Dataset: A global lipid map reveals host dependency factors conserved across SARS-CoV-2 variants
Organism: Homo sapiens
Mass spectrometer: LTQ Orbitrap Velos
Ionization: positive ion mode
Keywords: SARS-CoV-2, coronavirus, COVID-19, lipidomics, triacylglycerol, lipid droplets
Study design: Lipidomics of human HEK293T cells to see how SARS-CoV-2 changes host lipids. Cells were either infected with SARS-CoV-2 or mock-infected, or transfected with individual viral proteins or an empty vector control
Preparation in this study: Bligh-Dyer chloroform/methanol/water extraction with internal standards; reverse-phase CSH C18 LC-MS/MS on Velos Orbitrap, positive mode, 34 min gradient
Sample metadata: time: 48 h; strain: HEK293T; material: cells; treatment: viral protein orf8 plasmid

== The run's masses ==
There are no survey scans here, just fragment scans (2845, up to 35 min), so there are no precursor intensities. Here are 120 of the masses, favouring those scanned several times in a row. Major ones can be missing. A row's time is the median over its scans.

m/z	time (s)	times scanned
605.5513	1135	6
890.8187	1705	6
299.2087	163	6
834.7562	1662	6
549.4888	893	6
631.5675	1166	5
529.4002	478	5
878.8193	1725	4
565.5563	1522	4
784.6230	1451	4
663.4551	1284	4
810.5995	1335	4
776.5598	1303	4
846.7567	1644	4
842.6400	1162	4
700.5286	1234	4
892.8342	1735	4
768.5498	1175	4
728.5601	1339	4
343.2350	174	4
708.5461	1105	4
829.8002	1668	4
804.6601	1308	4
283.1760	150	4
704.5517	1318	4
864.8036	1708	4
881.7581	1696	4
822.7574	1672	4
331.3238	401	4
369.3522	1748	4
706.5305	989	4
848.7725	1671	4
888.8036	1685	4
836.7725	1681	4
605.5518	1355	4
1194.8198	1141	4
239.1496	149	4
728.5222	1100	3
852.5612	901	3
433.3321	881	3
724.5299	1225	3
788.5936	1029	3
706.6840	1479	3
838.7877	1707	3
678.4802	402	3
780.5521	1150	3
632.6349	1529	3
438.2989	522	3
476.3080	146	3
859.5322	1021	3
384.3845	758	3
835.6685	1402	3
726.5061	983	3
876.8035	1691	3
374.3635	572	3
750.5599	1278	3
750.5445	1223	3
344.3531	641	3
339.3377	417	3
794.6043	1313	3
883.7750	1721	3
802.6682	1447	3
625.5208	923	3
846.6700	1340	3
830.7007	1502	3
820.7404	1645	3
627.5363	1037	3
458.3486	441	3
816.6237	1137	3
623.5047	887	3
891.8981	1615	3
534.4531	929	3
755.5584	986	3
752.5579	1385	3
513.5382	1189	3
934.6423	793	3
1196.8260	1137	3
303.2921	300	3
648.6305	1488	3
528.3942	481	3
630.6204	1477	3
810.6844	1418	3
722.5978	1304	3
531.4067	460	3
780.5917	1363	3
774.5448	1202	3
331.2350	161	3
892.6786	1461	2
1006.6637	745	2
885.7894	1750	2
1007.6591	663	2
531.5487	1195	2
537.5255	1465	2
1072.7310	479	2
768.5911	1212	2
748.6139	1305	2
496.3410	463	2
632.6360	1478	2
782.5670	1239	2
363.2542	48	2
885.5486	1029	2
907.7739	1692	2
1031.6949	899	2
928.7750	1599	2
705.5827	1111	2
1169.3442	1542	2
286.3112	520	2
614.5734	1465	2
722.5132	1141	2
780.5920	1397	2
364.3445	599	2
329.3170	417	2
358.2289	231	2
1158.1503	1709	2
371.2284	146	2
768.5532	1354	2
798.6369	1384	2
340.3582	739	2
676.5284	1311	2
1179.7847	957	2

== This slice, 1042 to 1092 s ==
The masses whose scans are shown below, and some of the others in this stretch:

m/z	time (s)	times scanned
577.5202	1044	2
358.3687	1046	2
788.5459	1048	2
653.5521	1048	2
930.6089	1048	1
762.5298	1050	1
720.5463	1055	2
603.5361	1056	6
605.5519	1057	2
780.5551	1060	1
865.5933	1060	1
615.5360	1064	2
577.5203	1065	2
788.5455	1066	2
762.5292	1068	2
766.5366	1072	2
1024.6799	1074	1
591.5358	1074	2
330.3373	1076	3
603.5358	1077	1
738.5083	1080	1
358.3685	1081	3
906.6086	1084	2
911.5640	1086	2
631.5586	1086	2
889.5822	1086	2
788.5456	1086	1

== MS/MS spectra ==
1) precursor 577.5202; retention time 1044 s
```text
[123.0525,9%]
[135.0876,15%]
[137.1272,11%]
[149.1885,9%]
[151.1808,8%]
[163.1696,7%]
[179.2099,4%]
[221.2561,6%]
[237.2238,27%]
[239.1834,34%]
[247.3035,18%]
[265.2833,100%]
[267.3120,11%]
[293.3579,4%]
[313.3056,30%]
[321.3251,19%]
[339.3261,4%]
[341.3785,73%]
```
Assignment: Tentative composition C37H69O4+. A better scan would help confirm this. Much of the strong signal is not assigned to this ion.

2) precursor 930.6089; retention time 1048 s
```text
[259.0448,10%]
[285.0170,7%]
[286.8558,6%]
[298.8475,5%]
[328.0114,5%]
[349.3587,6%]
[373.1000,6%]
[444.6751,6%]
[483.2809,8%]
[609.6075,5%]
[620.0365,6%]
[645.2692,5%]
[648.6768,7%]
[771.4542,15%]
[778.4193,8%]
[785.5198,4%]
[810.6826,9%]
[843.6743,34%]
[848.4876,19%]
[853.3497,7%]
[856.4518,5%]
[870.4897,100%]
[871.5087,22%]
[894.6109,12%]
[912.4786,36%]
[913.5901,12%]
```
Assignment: Tentative composition C49H89NO13P+. A better scan would help confirm this. Much of the strong signal is not assigned to this ion.

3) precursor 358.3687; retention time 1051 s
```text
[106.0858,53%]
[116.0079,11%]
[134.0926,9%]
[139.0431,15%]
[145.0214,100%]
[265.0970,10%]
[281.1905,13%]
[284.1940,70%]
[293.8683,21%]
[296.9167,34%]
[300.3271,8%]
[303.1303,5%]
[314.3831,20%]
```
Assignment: Tentative composition C22H48NO2+.

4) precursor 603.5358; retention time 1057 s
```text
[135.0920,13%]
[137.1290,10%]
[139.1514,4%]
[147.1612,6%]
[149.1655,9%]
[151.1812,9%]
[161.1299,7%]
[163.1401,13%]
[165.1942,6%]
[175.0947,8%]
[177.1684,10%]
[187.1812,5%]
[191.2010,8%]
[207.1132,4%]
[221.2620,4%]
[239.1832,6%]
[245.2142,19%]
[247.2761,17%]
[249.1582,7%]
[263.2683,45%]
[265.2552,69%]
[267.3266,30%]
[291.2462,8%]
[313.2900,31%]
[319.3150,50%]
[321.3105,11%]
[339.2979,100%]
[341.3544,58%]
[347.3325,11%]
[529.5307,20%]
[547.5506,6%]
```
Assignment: Tentative composition C39H71O4+. A better scan would help confirm this. Much of the strong signal is not assigned to this ion.

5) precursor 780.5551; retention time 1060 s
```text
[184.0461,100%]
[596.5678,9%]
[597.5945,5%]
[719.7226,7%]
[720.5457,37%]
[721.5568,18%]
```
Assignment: Tentative composition C44H79NO8P+.

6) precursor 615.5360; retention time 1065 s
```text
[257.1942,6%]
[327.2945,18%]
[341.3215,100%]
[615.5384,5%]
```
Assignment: Tentative composition C40H71O4+. A better scan would help confirm this. Confidence 0.85.
Peaks: 341.3215: C25H41+ | 615.5384: precursor

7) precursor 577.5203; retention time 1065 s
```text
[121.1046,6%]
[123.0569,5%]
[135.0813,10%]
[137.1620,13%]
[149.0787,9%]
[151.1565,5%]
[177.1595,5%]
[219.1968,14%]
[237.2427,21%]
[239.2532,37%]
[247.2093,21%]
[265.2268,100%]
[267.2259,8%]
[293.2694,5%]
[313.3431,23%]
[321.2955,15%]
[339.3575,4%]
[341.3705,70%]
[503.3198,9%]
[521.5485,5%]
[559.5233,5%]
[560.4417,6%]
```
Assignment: Tentative composition C37H69O4+. Much of the strong signal is not assigned to this ion.

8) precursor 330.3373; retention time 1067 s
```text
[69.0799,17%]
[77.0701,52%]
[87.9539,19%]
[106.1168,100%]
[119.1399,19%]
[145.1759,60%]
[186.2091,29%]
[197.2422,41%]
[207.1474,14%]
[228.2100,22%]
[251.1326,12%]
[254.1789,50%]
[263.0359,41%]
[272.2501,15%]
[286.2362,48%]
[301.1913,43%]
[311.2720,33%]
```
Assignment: Tentative composition C20H44NO2+. Much of the strong signal is not assigned to this ion.

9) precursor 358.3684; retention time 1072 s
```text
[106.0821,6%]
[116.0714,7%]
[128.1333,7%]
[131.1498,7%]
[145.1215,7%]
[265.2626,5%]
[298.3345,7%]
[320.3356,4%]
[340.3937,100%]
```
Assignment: Tentative composition C22H48NO2+.

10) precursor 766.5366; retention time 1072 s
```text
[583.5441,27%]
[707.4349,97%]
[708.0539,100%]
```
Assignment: The ion is C41H78NNaO8P+. A better scan would help confirm this. Much of the strong signal is not assigned to this ion.

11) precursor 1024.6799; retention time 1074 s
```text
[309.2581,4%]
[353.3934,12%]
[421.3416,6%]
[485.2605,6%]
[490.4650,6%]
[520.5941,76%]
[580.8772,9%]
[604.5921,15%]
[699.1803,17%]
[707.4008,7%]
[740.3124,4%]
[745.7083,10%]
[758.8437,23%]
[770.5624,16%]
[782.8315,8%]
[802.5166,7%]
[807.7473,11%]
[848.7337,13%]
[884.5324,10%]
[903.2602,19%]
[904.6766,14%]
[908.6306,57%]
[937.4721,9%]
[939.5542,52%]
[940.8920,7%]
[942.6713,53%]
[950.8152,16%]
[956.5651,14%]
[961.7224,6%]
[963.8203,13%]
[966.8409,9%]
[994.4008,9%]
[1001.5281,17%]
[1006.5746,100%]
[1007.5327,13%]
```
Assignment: Tentative composition C52H98NO18+. A better scan would help confirm this. Much of the strong signal is not assigned to this ion.

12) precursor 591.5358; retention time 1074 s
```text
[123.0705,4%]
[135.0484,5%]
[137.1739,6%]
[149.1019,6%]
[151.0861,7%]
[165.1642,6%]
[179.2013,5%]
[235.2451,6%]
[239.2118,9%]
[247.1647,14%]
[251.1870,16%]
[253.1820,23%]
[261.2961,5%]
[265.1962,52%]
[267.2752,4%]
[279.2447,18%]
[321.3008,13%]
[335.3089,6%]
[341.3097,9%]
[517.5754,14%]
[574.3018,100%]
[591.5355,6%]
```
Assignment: Tentative composition C38H71O4+. A better scan would help confirm this. Much of the strong signal is not assigned to this ion.

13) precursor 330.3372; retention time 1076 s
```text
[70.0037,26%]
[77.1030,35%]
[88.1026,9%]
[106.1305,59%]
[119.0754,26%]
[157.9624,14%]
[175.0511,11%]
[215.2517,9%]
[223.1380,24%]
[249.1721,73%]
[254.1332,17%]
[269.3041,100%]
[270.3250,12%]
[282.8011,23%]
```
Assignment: Tentative composition C20H44NO2+. Much of the strong signal is not assigned to this ion.

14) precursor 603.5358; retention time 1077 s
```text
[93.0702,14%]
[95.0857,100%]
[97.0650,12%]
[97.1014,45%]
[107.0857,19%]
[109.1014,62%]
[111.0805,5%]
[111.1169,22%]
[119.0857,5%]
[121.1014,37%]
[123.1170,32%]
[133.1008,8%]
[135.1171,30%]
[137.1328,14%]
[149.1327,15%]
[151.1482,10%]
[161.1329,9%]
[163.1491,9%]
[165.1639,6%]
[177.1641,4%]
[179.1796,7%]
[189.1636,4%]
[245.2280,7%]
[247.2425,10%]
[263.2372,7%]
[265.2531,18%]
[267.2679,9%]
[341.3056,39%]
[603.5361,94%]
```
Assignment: C39H71O4+; most likely C39H72O5 as [M+H-H2O]+. No structure assigned. Confidence 0.90. Likely class: Glycerolipids.
Peaks: 93.0702: C7H9+ | 95.0857: C7H11+ | 97.0650: C6H9O+ | 97.1014: C7H13+ | 107.0857: C8H11+ | 109.1014: C8H13+ | 111.0805: C7H11O+ | 111.1169: C8H15+ | 119.0857: C9H11+ | 121.1014: C9H13+ | 123.1170: C9H15+ | 133.1008: C10H13+ | 135.1171: C10H15+ | 137.1328: C10H17+ | 149.1327: C11H17+ | 151.1482: C11H19+ | 161.1329: C12H17+ | 163.1491: C12H19+ | 165.1639: C12H21+ | 177.1641: C13H21+ | 179.1796: C13H23+ | 189.1636: C14H21+ | 247.2425: C18H31+ | 263.2372: C18H31O+ | 265.2531: C18H33O+ | 267.2679: C18H35O+ | 341.3056: C21H41O3+ | 603.5361: precursor

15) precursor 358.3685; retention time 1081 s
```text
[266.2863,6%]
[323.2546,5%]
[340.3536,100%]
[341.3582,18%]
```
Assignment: Tentative composition C22H48NO2+.

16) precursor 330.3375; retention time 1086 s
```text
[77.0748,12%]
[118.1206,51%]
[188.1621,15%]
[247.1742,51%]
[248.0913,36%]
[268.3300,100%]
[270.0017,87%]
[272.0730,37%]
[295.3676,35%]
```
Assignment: Tentative composition C20H44NO2+. Much of the strong signal is not assigned to this ion.

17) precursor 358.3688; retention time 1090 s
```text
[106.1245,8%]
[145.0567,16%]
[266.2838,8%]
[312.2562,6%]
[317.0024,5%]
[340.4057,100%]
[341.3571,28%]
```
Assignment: Tentative composition C22H48NO2+. Much of the strong signal is not assigned to this ion.

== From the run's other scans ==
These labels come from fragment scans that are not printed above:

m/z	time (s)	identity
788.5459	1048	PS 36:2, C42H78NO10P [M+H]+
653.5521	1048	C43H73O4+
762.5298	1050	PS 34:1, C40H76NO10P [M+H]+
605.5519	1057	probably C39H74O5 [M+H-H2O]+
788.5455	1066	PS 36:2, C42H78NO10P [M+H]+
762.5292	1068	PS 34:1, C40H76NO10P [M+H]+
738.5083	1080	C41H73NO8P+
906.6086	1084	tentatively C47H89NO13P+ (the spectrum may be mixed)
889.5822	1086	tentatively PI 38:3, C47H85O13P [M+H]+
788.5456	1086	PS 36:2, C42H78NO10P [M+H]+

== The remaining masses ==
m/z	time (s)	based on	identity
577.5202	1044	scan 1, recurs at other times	tentatively C37H69O4+ (the spectrum may be mixed) (perhaps background, or a peak's tail)
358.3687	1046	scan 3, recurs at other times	tentatively C22H48NO2+ (perhaps background, or a peak's tail)
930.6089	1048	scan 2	tentatively C49H89NO13P+ (the spectrum may be mixed)
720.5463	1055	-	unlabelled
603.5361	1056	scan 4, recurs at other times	tentatively C39H71O4+ (the spectrum may be mixed) (perhaps background, or a peak's tail)
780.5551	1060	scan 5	tentatively C44H79NO8P+
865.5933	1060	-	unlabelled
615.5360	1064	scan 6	tentatively C40H71O4+
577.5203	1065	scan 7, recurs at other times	tentatively C37H69O4+ (the spectrum may be mixed) (perhaps background, or a peak's tail)
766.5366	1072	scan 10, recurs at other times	probably C41H78NNaO8P+ (the spectrum may be mixed) (perhaps background, or a peak's tail)
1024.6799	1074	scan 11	tentatively C52H98NO18+ (the spectrum may be mixed)
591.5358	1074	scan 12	tentatively C38H71O4+ (the spectrum may be mixed)
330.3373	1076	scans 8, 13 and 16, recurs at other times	tentatively C20H44NO2+ (the spectrum may be mixed) (perhaps background, or a peak's tail)
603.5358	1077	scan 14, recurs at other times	probably C39H72O5 [M+H-H2O]+ (perhaps background, or a peak's tail)
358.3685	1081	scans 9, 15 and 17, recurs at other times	tentatively C22H48NO2+ (perhaps background, or a peak's tail)
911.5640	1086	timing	probably [M+Na]+ of the molecule that gives 889.5822 (tentatively PI 38:3)
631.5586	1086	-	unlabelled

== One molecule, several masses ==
- At 1086 s, 2 masses probably come from one molecule, tentatively PI 38:3 (C47H85O13P): 889.5822 [M+H]+ and 911.5640 [M+Na]+.